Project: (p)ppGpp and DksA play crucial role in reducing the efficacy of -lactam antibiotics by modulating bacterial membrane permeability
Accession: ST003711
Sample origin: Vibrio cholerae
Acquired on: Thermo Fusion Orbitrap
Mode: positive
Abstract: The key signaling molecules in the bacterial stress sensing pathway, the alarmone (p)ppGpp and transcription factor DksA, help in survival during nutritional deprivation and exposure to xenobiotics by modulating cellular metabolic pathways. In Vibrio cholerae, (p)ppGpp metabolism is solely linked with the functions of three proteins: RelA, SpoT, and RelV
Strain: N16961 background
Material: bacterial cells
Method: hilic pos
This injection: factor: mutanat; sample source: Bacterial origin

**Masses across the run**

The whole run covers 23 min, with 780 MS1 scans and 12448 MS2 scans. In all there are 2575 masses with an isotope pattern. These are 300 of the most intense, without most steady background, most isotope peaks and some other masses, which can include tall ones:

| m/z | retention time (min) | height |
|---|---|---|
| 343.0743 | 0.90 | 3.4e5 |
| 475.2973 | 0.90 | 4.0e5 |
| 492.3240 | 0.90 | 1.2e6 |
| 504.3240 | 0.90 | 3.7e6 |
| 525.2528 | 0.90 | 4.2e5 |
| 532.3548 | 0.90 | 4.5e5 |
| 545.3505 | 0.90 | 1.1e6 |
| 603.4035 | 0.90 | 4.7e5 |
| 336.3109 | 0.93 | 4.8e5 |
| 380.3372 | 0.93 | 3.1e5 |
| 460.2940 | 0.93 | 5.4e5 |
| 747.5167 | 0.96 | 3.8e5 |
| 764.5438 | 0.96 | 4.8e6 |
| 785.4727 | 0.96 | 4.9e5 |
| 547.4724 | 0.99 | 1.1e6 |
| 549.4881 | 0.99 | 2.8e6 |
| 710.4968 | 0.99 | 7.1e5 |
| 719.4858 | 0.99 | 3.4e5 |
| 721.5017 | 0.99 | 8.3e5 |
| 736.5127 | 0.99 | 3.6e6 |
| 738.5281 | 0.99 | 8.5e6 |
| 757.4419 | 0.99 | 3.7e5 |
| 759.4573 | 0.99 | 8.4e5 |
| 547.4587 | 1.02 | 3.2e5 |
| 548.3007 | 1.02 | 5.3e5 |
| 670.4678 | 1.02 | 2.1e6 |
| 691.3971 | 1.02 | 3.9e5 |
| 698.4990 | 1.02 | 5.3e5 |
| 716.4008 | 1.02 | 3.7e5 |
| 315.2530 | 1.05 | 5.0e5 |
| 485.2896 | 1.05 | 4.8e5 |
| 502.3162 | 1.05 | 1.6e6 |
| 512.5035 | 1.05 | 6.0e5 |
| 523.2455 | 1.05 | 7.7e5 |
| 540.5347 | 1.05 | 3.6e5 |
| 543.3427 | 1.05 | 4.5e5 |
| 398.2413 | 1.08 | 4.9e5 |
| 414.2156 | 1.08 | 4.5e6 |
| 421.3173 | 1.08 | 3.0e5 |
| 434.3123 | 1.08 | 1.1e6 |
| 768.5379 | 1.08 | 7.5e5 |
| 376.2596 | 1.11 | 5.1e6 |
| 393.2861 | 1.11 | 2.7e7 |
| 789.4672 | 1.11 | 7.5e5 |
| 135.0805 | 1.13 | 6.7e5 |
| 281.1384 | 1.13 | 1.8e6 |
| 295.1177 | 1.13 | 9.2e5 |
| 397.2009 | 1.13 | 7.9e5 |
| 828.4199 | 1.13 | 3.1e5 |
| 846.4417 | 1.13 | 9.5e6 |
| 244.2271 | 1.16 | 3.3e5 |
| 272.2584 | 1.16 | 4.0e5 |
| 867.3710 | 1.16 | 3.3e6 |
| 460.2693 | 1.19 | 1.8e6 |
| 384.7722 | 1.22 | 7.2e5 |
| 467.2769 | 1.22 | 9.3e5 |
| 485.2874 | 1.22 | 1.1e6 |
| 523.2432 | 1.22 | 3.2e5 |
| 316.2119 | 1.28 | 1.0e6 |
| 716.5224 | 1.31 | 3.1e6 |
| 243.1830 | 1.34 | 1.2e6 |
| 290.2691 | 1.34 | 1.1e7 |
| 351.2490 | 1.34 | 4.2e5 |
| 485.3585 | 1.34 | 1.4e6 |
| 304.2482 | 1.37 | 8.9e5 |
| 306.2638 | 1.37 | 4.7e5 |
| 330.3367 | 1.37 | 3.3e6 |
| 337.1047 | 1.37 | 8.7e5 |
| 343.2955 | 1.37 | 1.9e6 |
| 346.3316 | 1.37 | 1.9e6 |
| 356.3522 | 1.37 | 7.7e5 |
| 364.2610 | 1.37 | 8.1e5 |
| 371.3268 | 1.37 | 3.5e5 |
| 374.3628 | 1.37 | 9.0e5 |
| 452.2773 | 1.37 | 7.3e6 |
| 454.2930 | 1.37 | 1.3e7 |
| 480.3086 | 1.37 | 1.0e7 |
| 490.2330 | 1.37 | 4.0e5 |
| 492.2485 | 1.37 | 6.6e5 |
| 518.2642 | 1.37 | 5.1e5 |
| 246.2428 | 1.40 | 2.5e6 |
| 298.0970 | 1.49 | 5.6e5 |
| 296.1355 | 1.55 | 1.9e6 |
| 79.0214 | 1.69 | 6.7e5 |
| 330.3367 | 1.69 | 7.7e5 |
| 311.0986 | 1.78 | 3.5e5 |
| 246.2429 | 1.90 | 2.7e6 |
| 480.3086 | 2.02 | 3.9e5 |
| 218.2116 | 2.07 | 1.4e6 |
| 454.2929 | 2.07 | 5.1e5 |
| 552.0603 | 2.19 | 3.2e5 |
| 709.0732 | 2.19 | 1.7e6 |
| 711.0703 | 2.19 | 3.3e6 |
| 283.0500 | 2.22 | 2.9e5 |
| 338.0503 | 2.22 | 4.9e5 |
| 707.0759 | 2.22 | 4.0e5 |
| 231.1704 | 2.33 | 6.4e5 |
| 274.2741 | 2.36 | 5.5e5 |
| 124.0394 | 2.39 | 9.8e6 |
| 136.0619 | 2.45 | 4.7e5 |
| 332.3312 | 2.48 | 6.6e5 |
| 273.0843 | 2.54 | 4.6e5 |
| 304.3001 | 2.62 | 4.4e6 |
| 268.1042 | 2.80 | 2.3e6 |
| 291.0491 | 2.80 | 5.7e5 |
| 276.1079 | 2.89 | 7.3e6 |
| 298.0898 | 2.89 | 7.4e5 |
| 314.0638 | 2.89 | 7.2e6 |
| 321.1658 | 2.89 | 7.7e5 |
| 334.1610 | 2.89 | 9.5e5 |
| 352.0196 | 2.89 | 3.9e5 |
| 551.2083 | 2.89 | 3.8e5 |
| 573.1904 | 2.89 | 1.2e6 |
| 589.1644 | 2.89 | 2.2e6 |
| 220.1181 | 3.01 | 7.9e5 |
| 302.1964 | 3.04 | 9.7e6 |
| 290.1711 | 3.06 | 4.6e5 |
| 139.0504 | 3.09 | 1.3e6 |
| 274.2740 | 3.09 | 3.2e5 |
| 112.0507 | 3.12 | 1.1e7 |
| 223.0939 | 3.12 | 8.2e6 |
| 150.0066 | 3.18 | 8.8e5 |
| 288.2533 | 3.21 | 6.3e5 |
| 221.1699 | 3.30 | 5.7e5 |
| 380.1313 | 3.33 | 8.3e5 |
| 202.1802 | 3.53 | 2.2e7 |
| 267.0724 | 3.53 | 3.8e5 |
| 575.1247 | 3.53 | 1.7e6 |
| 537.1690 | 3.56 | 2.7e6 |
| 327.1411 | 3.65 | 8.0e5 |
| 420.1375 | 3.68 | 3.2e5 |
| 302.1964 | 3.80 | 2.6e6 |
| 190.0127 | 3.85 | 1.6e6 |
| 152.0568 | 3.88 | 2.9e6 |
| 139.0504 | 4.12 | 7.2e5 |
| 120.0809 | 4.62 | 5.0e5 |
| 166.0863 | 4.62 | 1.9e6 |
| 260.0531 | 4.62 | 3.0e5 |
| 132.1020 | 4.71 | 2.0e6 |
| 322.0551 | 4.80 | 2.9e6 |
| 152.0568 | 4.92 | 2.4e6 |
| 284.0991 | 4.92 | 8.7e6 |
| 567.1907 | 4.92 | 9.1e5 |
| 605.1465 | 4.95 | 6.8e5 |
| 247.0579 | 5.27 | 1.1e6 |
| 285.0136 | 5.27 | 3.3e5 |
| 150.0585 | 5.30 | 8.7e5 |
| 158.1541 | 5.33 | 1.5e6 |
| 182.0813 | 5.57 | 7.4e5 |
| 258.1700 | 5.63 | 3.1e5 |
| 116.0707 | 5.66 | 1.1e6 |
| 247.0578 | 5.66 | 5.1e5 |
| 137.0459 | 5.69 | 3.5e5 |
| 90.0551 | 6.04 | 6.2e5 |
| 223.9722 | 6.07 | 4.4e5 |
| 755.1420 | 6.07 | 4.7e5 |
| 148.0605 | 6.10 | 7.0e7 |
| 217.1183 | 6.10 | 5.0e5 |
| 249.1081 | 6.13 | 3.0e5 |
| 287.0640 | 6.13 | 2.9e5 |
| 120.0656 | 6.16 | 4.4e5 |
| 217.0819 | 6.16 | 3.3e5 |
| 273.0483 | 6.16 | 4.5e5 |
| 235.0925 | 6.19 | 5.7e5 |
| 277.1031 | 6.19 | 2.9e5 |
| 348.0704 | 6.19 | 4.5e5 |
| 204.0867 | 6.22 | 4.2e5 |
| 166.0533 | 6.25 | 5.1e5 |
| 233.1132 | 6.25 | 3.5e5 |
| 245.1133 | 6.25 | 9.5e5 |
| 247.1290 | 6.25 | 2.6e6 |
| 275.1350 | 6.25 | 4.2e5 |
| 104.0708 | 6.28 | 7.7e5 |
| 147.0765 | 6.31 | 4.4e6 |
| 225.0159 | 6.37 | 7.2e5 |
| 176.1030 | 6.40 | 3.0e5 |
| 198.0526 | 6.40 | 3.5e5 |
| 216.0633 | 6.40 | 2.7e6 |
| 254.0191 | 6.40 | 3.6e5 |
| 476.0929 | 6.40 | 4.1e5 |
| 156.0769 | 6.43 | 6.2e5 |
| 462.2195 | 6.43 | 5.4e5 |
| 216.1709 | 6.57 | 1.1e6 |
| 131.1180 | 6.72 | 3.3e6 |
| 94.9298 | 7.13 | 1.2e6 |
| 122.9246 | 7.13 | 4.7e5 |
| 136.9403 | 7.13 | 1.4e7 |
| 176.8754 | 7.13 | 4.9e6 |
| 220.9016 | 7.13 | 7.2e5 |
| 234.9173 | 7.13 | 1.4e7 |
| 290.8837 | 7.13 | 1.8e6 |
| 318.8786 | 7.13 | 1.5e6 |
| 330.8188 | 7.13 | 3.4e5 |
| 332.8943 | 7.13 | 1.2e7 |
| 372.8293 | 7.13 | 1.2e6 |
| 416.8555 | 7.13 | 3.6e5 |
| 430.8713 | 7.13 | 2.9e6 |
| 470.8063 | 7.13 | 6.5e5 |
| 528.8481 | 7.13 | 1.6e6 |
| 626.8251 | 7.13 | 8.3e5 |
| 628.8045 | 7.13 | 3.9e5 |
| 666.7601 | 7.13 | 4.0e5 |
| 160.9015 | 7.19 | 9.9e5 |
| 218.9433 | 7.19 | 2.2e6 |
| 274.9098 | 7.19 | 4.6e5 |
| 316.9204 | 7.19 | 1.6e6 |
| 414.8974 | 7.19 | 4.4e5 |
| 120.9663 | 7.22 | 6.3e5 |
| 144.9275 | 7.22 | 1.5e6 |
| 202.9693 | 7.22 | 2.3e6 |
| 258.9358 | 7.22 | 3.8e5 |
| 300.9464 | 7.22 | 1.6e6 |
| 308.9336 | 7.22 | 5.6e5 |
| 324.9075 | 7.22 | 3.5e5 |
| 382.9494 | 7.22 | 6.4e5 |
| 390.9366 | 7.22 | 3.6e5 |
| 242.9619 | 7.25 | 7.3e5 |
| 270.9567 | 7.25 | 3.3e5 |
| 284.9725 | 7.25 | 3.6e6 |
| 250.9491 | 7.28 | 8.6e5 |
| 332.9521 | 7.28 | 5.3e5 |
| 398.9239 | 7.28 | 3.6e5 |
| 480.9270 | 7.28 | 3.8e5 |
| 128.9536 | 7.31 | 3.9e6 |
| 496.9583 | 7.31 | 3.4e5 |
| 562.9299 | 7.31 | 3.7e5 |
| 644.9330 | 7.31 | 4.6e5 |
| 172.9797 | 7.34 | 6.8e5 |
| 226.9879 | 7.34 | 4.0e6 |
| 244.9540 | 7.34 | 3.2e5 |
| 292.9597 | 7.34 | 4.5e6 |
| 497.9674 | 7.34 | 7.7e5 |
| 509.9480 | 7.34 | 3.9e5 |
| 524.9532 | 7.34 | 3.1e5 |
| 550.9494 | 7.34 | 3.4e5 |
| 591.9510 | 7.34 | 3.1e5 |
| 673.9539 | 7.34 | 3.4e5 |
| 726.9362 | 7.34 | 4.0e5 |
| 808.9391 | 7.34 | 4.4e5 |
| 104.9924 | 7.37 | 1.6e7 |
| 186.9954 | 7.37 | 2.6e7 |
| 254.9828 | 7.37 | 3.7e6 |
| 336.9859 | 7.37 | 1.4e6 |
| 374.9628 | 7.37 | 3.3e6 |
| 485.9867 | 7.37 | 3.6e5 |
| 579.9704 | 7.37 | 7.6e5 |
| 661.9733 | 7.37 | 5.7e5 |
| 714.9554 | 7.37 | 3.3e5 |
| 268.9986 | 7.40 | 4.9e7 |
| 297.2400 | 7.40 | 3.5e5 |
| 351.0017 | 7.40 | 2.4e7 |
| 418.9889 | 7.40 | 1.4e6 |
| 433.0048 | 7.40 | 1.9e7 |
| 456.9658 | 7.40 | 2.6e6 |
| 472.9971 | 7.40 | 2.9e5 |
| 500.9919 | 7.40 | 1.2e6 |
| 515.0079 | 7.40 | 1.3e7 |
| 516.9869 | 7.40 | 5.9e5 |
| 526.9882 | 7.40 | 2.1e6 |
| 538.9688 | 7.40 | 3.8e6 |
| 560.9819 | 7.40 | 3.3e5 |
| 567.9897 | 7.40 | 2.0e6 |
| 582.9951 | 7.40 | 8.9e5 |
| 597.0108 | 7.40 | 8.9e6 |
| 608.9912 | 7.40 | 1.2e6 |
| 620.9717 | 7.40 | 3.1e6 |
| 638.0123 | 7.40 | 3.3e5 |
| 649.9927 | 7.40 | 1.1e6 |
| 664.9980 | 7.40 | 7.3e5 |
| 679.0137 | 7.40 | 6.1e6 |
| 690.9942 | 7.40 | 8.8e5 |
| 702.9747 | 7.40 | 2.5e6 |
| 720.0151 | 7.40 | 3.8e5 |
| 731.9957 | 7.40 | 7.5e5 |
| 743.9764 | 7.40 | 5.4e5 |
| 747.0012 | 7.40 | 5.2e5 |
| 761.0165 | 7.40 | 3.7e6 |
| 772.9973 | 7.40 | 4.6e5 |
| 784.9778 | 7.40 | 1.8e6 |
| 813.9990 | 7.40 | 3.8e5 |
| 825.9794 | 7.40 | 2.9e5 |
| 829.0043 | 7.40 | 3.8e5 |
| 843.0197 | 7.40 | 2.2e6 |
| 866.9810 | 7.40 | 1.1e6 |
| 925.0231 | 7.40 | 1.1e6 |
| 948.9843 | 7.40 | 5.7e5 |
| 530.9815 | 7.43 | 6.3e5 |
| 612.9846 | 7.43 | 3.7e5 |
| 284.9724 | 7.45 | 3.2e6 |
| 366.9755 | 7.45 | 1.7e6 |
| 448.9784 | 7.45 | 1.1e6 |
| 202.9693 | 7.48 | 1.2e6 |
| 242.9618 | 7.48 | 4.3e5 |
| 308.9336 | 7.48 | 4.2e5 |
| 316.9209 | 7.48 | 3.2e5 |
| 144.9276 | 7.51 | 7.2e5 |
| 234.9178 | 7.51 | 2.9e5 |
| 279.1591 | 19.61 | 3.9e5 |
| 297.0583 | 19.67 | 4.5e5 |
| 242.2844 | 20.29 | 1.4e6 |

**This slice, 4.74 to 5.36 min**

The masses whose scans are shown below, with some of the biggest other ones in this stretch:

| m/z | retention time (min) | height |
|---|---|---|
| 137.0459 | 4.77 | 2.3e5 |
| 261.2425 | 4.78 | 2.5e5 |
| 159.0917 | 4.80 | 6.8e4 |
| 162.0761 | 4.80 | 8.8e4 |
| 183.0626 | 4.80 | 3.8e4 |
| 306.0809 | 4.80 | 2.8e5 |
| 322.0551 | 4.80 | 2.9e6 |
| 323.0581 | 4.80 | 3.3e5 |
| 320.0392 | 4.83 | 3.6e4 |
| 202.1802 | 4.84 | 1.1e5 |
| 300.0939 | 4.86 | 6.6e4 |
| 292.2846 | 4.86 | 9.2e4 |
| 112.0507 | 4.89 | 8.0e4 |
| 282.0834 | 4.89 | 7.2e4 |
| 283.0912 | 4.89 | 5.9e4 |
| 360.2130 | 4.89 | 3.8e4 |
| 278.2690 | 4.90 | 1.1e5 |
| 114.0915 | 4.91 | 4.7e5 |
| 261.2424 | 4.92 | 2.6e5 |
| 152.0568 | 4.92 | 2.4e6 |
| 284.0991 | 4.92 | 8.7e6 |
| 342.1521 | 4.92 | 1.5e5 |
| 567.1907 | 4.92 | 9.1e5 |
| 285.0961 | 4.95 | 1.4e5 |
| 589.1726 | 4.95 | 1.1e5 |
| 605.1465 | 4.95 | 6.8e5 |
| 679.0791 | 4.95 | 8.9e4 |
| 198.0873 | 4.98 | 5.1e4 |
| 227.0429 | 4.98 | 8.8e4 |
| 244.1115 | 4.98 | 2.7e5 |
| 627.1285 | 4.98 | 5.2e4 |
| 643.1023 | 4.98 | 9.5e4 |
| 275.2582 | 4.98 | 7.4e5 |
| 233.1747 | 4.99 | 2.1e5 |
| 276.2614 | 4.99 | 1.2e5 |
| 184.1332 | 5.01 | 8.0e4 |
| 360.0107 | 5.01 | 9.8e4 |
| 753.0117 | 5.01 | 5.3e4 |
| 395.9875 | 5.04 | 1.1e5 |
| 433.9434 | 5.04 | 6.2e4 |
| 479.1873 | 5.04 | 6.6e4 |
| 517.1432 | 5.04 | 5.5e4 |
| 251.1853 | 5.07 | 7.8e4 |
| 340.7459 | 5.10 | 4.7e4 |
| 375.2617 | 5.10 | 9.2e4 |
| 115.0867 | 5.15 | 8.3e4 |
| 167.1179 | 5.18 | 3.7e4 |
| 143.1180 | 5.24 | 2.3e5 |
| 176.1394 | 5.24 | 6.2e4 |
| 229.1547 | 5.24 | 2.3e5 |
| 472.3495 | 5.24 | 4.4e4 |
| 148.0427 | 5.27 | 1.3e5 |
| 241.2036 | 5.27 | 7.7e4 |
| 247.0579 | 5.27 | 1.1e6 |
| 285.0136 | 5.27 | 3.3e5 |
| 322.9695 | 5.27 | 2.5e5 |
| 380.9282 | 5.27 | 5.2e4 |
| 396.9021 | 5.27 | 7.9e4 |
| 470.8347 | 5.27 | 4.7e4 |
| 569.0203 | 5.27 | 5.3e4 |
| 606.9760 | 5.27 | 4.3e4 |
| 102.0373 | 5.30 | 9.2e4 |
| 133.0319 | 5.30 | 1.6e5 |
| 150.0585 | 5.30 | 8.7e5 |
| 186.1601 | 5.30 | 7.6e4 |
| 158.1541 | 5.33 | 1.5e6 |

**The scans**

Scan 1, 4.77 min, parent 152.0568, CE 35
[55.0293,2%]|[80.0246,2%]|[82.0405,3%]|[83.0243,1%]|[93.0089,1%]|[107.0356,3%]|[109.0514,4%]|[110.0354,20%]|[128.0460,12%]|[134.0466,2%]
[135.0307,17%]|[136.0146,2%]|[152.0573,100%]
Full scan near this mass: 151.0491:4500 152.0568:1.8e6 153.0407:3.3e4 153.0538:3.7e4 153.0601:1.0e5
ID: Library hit: guanine; C5H5N5O; [M+H]+; Nc1nc2nc[nH]c2c(=O)[nH]1. Class: Imidazopyrimidines.
Peaks:
- 109.0514 C4H5N4+ (loss of HNCO)
- 110.0354 C4H4N3O+ (loss of CH2N2)
- 134.0466 C5H4N5+ (loss of H2O)
- 135.0307 C5H3N4O+ (loss of NH3)
- 152.0573 C5H6N5O+ precursor

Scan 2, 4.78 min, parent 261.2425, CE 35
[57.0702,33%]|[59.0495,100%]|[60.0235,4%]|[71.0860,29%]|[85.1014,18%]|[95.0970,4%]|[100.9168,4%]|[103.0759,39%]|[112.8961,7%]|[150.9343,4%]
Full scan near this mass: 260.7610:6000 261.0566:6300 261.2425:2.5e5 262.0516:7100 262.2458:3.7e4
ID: Ion C15H33O3+, likely [M+H]+ of C15H32O3; structure open. Class: Organooxygen compounds.
Peaks:
- 57.0702 C4H9+
- 59.0495 C3H7O+
- 71.0860 C5H11+
- 85.1014 C6H13+
- 103.0759 C5H11O2+
Candidates for C15H32O3 [M+H]+, with the chance of each:
- 0.45 1-[2-(2-methoxyethoxy)ethoxy]decane, CCCCCCCCCCOCCOCCOC
- 0.55 something else

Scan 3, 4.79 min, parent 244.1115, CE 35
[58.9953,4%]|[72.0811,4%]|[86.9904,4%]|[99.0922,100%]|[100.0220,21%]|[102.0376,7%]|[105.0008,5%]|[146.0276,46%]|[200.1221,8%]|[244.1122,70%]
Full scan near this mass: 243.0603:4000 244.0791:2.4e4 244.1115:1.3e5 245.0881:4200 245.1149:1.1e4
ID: Ion formula probably C10H18N3O2S+.
Peaks:
- 58.9953 C2H3S+
- 72.0811 C4H10N+
- 99.0922 C5H11N2+
- 100.0220 C4H6NS+
- 102.0376 C4H8NS+
- 105.0008 C3H5O2S+
- 146.0276 C5H8NO2S+ (loss of C5H10N2)
- 200.1221 C9H18N3S+ (loss of CO2)
- 244.1122 C10H18N3O2S+ precursor

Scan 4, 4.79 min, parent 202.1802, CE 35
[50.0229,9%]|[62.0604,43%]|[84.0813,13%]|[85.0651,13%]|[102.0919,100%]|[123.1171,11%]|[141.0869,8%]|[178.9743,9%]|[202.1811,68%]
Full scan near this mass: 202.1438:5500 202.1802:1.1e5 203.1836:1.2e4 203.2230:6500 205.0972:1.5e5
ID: 4-Hydroxy-1-(2-hydroxyethyl)-2,2,6,6-tetramethylpiperidine, C11H23NO2, [M+H]+, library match (level 2). SMILES CC1(C)CC(O)CC(C)(C)N1CCO No standard was run, so an isomer is possible.
Peaks:
- 62.0604 C2H8NO+
- 84.0813 C5H10N+ tetrahydropyridinium (piperidine type)
- 85.0651 C5H9O+
- 102.0919 C5H12NO+
- 123.1171 C9H15+
- 202.1811 C11H24NO2+ precursor

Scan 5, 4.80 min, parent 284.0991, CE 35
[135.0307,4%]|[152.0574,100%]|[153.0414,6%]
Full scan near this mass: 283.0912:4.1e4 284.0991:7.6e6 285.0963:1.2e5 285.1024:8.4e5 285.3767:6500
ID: Ion C10H14N5O5+, likely [M+H]+ of C10H13N5O5; structure open. Class: Purine nucleosides.
Peaks:
- 135.0307 C5H3N4O+
- 152.0574 C5H6N5O+
- 153.0414 C5H5N4O2+
Candidates for C10H13N5O5 [M+H]+, with the chance of each:
- 0.43 Guanosine, Nc1nc2c(ncn2C2OC(CO)C(O)C2O)c(=O)[nH]1
- 0.57 something else

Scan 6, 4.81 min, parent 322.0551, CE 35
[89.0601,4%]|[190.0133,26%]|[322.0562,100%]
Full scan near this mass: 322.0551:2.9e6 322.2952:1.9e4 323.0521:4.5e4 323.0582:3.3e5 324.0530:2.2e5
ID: Ion C10H13KN5O5+, likely [M+K]+ of C10H13N5O5; structure open. This ion alone may not settle the call.
Peaks:
- 89.0601 C4H9O2+
- 190.0133 C5H5KN5O+
- 322.0562 C10H13KN5O5+ precursor

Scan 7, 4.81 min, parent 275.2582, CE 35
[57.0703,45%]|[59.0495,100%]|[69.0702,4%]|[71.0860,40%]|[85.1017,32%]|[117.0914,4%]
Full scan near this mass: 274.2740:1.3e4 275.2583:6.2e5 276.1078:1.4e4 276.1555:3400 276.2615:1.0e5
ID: Ion C16H35O3+, likely [M+H]+ of C16H34O3; structure open.
Peaks:
- 57.0703 C4H9+
- 59.0495 C3H7O+
- 69.0702 C5H9+
- 71.0860 C5H11+
- 85.1017 C6H13+
- 117.0914 C6H13O2+
Candidates for C16H34O3 [M+H]+, with the chance of each:
- 0.11 1-(1-decoxypropan-2-yloxy)propan-2-ol, CCCCCCCCCCOCC(C)OCC(C)O
- 0.08 CC(C)CCCC(C)CCOCC(C)OCC(C)O (in silico)
- 0.81 something else

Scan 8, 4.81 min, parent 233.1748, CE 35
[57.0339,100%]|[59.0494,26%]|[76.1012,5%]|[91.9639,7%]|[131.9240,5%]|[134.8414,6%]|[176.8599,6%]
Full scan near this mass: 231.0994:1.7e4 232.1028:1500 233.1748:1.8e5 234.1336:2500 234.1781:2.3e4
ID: Ion formula C12H25O4+; adduct and structure open.
Peaks:
- 57.0339 C3H5O+
- 59.0494 C3H7O+
Candidates, with the chance of each:
- 0.07 Tetrapropylene glycol, CC(O)COC(C)COC(C)COC(C)CO as [M+H-H2O]+
- 0.04 CC=COC(C)COCC(C)OCC(C)O as [M+H]+ (in silico)
- 0.03 3-[3-(3-prop-2-enoxypropoxy)propoxy]propan-1-ol, C=CCOCCCOCCCOCCCO as [M+H]+
- 0.86 something else

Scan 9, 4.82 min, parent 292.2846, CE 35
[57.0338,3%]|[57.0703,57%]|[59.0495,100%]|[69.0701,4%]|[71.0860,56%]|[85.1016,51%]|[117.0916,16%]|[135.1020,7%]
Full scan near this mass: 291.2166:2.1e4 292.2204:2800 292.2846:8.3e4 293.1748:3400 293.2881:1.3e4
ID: Ion C16H38NO3+, likely [M+NH4]+ of C16H34O3; structure open.
Peaks:
- 57.0703 C4H9+
- 59.0495 C3H7O+
- 69.0701 C5H9+
- 71.0860 C5H11+
- 85.1016 C6H13+
- 117.0916 C6H13O2+
- 135.1020 C6H15O3+

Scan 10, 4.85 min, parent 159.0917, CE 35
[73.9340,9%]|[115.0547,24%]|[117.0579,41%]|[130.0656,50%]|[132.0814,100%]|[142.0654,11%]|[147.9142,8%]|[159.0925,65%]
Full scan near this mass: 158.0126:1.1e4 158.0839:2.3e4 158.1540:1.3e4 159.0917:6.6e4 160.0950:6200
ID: Ion C10H11N2+, likely [M+H]+ of C10H10N2; structure open.
Peaks:
- 115.0547 C9H7+ (loss of CH4N2)
- 117.0579 C8H7N+•
- 130.0656 C9H8N+ (loss of CH3N)
- 132.0814 C9H10N+ (loss of HCN)
- 142.0654 C10H8N+ (loss of NH3)
- 159.0925 C10H11N2+ precursor
Candidates for C10H10N2 [M+H]+, with the chance of each:
- 0.15 1,2,3,4-tetrahydropyrrolo[2,3-b]indole, c1ccc2c3c([nH]c2c1)NCC3
- 0.85 something else

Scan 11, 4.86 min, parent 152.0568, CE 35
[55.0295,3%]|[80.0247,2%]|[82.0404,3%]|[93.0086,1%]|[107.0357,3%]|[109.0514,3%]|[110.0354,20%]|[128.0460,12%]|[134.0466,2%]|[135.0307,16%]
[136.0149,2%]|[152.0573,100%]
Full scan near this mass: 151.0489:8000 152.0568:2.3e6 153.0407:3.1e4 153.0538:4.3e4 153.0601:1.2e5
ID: Appears at about the same time as scan 5, whose fragments include this mass, so it may be a piece broken off in the ion source. Without that clue: Putatively guanine (C5H5N5O, [M+H]+): Nc1nc2nc[nH]c2c(=O)[nH]1. (Organoheterocyclic compounds > Imidazopyrimidines).
Peaks:
- 109.0514 C4H5N4+ (loss of HNCO)
- 110.0354 C4H4N3O+ (loss of CH2N2)
- 134.0466 C5H4N5+ (loss of H2O)
- 135.0307 C5H3N4O+ (loss of NH3)
- 152.0573 C5H6N5O+ precursor

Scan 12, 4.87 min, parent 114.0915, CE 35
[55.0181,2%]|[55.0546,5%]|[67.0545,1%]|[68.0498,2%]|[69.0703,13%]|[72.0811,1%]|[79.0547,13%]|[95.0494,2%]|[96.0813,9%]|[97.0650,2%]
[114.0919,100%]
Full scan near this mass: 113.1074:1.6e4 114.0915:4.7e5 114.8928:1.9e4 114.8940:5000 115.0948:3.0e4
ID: Ion formula C6H12NO+; adduct and structure open.
Peaks:
- 55.0181 C3H3O+ (loss of C3H9N)
- 55.0546 C4H7+ (loss of C2H5NO)
- 67.0545 C5H7+ (loss of CH5NO)
- 68.0498 C4H6N+ (loss of C2H6O)
- 69.0703 C5H9+ (loss of CH3NO)
- 72.0811 C4H10N+ (loss of C2H2O)
- 79.0547 C6H7+ (loss of H2O + NH3)
- 96.0813 C6H10N+ (loss of H2O)
- 97.0650 C6H9O+ (loss of NH3)
- 114.0919 C6H12NO+ precursor

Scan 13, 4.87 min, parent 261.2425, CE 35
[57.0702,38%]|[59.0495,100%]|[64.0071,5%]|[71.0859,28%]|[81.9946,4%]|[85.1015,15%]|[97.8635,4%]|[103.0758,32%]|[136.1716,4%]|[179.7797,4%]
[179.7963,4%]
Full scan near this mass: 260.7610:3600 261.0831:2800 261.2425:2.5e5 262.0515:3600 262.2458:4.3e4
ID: Ion C15H33O3+, likely [M+H]+ of C15H32O3; structure open. Class: Organooxygen compounds.
Peaks:
- 57.0702 C4H9+
- 59.0495 C3H7O+
- 71.0859 C5H11+
- 85.1015 C6H13+
- 103.0758 C5H11O2+
Candidates for C15H32O3 [M+H]+, with the chance of each:
- 0.45 1-[2-(2-methoxyethoxy)ethoxy]decane, CCCCCCCCCCOCCOCCOC
- 0.55 something else

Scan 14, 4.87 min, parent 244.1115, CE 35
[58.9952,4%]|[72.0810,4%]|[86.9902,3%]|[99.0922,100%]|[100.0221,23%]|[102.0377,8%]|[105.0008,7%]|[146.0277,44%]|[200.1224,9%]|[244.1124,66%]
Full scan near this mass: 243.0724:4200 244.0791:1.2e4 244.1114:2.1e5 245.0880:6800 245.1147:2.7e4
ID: Ion formula probably C10H18N3O2S+.
Peaks:
- 58.9952 C2H3S+
- 72.0810 C4H10N+
- 99.0922 C5H11N2+
- 100.0221 C4H6NS+
- 102.0377 C4H8NS+
- 105.0008 C3H5O2S+
- 146.0277 C5H8NO2S+ (loss of C5H10N2)
- 200.1224 C9H18N3S+ (loss of CO2)
- 244.1124 C10H18N3O2S+ precursor

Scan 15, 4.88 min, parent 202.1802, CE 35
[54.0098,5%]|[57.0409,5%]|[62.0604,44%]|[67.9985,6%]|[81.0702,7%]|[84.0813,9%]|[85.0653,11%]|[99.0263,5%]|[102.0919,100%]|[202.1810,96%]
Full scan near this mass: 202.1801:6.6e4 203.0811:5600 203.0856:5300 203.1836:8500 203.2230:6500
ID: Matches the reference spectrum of 4-Hydroxy-1-(2-hydroxyethyl)-2,2,6,6-tetramethylpiperidine. Formula C11H23NO2, ion [M+H]+, structure C1C(O)CC(C)(C)N(CCO)C1(C)C.
Peaks:
- 62.0604 C2H8NO+
- 81.0702 C6H9+
- 84.0813 C5H10N+ tetrahydropyridinium (piperidine type)
- 85.0653 C5H9O+
- 102.0919 C5H12NO+
- 202.1810 C11H24NO2+ precursor

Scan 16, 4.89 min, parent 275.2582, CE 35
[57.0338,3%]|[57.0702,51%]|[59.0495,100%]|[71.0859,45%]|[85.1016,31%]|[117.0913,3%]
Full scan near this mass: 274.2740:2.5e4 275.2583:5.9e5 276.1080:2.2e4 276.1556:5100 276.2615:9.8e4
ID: Ion C16H35O3+, likely [M+H]+ of C16H34O3; structure open.
Peaks:
- 57.0702 C4H9+
- 59.0495 C3H7O+
- 71.0859 C5H11+
- 85.1016 C6H13+
Candidates for C16H34O3 [M+H]+, with the chance of each:
- 0.11 1-(1-decoxypropan-2-yloxy)propan-2-ol, CCCCCCCCCCOCC(C)OCC(C)O
- 0.08 CC(C)CCCC(C)CCOCC(C)OCC(C)O (in silico)
- 0.81 something else

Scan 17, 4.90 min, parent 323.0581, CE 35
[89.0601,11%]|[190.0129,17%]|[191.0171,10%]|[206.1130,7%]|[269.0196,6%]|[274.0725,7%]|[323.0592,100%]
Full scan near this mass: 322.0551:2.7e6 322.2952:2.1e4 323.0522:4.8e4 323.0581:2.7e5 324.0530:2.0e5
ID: Reads as inorganic or metal-containing ion. A better scan would help confirm this.

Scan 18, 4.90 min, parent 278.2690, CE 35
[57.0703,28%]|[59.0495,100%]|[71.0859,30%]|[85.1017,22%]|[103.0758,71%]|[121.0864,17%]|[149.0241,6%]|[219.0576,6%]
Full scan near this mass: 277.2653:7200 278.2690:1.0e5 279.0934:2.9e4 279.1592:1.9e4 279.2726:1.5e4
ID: Tentatively 1-[2-(2-methoxyethoxy)ethoxy]decane, CCCCCCCCCCOCCOCCOC or a related isomer (C15H32O3, [M+NH4]+). Class: Organooxygen compounds.
Peaks:
- 57.0703 C4H9+
- 59.0495 C3H7O+
- 71.0859 C5H11+
- 85.1017 C6H13+
- 103.0758 C5H11O2+
- 121.0864 C5H13O3+

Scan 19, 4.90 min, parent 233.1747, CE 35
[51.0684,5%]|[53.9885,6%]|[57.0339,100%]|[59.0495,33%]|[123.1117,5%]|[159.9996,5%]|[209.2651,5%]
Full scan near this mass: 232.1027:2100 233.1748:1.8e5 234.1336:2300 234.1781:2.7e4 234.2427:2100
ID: Ion formula C12H25O4+; adduct and structure open.
Peaks:
- 57.0339 C3H5O+
- 59.0495 C3H7O+
Candidates, with the chance of each:
- 0.07 Tetrapropylene glycol, CC(O)COC(C)COC(C)COC(C)CO as [M+H-H2O]+
- 0.05 3-[3-(3-prop-2-enoxypropoxy)propoxy]propan-1-ol, C=CCOCCCOCCCOCCCO as [M+H]+
- 0.04 CC=COC(C)COCC(C)OCC(C)O as [M+H]+ (in silico)
- 0.84 something else

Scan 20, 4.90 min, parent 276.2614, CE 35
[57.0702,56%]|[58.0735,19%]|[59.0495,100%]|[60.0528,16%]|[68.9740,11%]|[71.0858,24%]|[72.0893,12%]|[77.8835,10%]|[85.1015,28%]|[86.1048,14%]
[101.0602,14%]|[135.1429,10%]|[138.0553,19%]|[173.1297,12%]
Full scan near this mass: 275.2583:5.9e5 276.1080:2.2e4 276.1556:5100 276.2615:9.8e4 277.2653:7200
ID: Ion C16H35O3+, likely [M+H]+ of C16H34O3; structure open. What was isolated is the M+1 isotope of that ion.

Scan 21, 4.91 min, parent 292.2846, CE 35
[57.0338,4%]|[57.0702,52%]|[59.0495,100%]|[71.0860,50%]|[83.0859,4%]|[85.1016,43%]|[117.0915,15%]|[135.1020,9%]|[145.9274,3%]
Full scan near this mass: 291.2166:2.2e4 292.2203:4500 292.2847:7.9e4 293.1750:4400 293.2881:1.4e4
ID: Ion C16H38NO3+, likely [M+NH4]+ of C16H34O3; structure open.
Peaks:
- 57.0702 C4H9+
- 59.0495 C3H7O+
- 71.0860 C5H11+
- 83.0859 C6H11+
- 85.1016 C6H13+
- 117.0915 C6H13O2+
- 135.1020 C6H15O3+

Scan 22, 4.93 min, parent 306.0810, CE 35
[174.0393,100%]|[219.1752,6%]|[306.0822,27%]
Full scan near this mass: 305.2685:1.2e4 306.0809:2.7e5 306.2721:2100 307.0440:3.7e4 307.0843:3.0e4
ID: Elutes with scan 6, and together they fit one molecule, C10H13N5O5, as [M+K]+ there and [M+Na]+ here. Tentatively Guanosine, Nc1nc2c(ncn2C2OC(CO)C(O)C2O)c(=O)[nH]1 or a related isomer (C10H13N5O5, [M+Na]+).
Peaks:
- 174.0393 C5H5N5NaO+
- 306.0822 C10H13N5NaO5+ precursor
Candidates for C10H13N5O5 [M+Na]+, with the chance of each:
- 0.24 Guanosine, Nc1nc2c(ncn2C2OC(CO)C(O)C2O)c(=O)[nH]1
- 0.03 9-pentofuranosyl-9H-purin-6-amine 1-oxide, N=c1c2ncn(C3OC(CO)C(O)C3O)c2ncn1O
- 0.73 something else

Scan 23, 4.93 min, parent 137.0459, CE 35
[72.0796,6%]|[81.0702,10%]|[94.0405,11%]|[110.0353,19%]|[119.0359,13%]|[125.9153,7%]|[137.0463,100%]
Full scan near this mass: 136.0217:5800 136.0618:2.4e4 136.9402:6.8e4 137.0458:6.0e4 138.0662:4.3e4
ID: [M+H]+ of C5H4N4O; best candidate, uncertain: Hypoxanthine, Oc1ncnc2nc[nH]c12. Class: Imidazopyrimidines. The spectrum may be mixed.
Peaks:
- 94.0405 C4H4N3+ (loss of HNCO)
- 110.0353 C4H4N3O+ (loss of HCN)
- 119.0359 C5H3N4+ (loss of H2O)
- 137.0463 C5H5N4O+ precursor
Candidates for C5H4N4O [M+H]+, with the chance of each:
- 0.66 Hypoxanthine, Oc1ncnc2nc[nH]c12
- 0.07 Allopurinol, Oc1ncnc2n[nH]cc12
- 0.27 something else

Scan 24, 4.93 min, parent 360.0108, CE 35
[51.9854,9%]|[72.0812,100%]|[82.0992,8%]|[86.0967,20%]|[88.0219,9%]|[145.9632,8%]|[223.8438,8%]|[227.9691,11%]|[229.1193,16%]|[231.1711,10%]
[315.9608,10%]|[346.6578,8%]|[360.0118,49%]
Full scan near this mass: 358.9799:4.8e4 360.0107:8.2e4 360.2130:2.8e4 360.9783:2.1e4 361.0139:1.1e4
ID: Mass differences fit C5H8O4 to 227.9691.

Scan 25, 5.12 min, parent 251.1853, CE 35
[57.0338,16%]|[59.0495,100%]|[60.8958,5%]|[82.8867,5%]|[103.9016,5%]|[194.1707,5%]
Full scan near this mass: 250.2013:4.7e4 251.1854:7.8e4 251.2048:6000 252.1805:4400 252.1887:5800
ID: [M+H]+ of C12H26O5; best candidate, uncertain: Tetrapropylene glycol, CC(O)COC(C)COC(C)COC(C)CO. Class: Organooxygen compounds.
Peaks:
- 57.0338 C3H5O+
- 59.0495 C3H7O+
Candidates for C12H26O5 [M+H]+, with the chance of each:
- 0.65 Tetrapropylene glycol, CC(O)COC(C)COC(C)COC(C)CO
- 0.05 CC(O)COC(C)COCC(C)OCC(C)O
- 0.30 something else

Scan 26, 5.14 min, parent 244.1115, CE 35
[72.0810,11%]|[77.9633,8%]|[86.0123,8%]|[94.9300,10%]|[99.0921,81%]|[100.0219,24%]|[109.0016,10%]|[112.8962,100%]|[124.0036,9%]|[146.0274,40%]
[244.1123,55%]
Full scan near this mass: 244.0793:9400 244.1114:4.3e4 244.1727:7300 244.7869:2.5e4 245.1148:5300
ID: Ion formula probably C10H18N3O2S+. A better scan would help confirm this. The spectrum may be mixed.
Peaks:
- 72.0810 C4H10N+
- 99.0921 C5H11N2+
- 100.0219 C4H6NS+
- 146.0274 C5H8NO2S+ (loss of C5H10N2)
- 244.1123 C10H18N3O2S+ precursor

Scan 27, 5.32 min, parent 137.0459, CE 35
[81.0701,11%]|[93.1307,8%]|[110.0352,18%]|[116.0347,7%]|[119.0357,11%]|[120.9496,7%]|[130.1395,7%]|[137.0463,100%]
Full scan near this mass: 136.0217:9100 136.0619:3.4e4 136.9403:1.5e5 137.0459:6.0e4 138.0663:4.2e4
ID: [M+H]+ of C5H4N4O; best candidate, uncertain: Allopurinol, Oc1ncnc2n[nH]cc12. The spectrum may be mixed.

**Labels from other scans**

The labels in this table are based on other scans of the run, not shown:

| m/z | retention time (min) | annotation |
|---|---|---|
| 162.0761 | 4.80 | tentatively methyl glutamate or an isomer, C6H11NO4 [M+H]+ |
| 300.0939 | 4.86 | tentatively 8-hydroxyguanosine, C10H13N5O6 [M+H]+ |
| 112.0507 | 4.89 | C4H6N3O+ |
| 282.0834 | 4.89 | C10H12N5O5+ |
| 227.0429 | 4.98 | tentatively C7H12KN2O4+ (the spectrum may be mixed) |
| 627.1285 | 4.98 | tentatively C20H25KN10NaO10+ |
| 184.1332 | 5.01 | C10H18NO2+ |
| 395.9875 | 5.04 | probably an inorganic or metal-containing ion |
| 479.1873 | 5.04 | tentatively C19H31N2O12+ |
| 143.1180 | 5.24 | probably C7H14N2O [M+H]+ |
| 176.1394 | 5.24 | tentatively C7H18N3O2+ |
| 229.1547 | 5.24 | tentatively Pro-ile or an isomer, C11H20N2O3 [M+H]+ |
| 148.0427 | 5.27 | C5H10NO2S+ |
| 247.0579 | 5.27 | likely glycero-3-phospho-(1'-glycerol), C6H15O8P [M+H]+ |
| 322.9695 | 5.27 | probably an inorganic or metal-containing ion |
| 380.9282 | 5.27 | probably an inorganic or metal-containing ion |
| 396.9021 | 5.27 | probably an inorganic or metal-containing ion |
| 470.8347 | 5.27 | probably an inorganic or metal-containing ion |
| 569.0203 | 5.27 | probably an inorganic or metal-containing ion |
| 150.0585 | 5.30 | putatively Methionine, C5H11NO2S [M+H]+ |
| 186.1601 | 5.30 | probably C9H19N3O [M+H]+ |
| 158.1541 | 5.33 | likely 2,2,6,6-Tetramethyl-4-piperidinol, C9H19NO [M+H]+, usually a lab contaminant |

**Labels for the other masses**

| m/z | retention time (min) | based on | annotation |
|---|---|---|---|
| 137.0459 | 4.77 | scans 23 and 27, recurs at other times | tentatively Hypoxanthine, C5H4N4O [M+H]+ (the spectrum may be mixed) (perhaps background, or a peak's tail) |
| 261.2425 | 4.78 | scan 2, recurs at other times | probably C15H32O3 [M+H]+ (perhaps background, or a peak's tail) |
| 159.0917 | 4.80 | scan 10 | probably C10H10N2 [M+H]+ |
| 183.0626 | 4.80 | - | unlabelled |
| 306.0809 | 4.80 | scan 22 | tentatively Guanosine or an isomer, C10H13N5O5 [M+Na]+ |
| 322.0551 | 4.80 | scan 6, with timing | probably [M+K]+ of the molecule that gives 306.0809 (tentatively Guanosine or an isomer) |
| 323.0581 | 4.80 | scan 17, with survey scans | probably an isotope peak of 322.0551 |
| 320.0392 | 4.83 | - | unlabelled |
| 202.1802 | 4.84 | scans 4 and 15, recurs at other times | putatively 4-Hydroxy-1-(2-hydroxyethyl)-2,2,6,6-tetramethylpiperidine, C11H23NO2 [M+H]+, usually a lab contaminant (perhaps background, or a peak's tail) |
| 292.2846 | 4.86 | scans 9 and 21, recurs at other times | probably C16H34O3 [M+NH4]+ (perhaps background, or a peak's tail) |
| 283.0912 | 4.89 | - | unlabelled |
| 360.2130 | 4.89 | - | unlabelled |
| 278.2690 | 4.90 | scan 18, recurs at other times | tentatively 1-[2-(2-methoxyethoxy)ethoxy]decane or an isomer, C15H32O3 [M+NH4]+, usually a lab contaminant (perhaps background, or a peak's tail) |
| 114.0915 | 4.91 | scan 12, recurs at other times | C6H12NO+ (perhaps background, or a peak's tail) |
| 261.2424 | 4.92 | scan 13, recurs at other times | probably C15H32O3 [M+H]+ (perhaps background, or a peak's tail) |
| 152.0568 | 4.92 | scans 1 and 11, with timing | putatively guanine, C5H5N5O [M+H]+, though it may just be an in-source fragment of the molecule that gives 284.0991 (C10H13N5O5) |
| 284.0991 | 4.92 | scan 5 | probably C10H13N5O5 [M+H]+ |
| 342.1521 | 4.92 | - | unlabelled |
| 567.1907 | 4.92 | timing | probably [2M+H]+ of the molecule that gives 284.0991 (C10H13N5O5) |
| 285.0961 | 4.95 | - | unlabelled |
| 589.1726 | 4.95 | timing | probably [2M+Na]+ of the molecule that gives 284.0991 (C10H13N5O5) |
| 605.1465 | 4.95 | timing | probably [2M+K]+ of the molecule that gives 284.0991 (C10H13N5O5) |
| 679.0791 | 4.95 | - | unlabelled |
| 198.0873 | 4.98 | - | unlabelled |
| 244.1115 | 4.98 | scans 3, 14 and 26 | tentatively C10H18N3O2S+ |
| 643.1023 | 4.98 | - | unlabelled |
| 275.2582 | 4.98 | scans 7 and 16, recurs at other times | probably C16H34O3 [M+H]+ (perhaps background, or a peak's tail) |
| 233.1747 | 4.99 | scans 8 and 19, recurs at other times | C12H25O4+ (perhaps background, or a peak's tail) |
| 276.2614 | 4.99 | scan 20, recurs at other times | perhaps an isotope peak of C16H35O3+ (perhaps background, or a peak's tail) |
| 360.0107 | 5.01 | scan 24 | unlabelled |
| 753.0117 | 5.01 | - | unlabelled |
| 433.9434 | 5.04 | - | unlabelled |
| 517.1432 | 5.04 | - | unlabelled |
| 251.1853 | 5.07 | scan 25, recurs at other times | tentatively Tetrapropylene glycol, C12H26O5 [M+H]+, usually a lab contaminant (perhaps background, or a peak's tail) |
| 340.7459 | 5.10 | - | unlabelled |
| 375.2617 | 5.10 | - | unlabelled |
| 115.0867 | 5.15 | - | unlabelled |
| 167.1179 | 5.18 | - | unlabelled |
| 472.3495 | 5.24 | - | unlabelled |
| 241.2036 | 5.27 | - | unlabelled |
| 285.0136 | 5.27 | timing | probably [M+K]+ of the molecule that gives 247.0579 (likely glycero-3-phospho-(1'-glycerol)) |
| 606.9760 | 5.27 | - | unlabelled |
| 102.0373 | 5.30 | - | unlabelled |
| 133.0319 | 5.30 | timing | probably [M+H-NH3]+ of the molecule that gives 150.0585 (putatively Methionine) |

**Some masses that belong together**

- At 4.80 min, 2 masses probably come from one molecule, tentatively Guanosine or an isomer (C10H13N5O5): 306.0809 [M+Na]+ and 322.0551 [M+K]+.
- At 4.92 min, 4 masses probably come from one molecule, C10H13N5O5: 284.0991 [M+H]+, 567.1907 [2M+H]+, 589.1726 [2M+Na]+ and 605.1465 [2M+K]+.
- At 5.27 min, 2 masses probably come from one molecule, likely glycero-3-phospho-(1'-glycerol) (C6H15O8P): 247.0579 [M+H]+ and 285.0136 [M+K]+.
- At 5.30 min, 2 masses probably come from one molecule, putatively Methionine (C5H11NO2S): 150.0585 [M+H]+ and 133.0319 [M+H-NH3]+.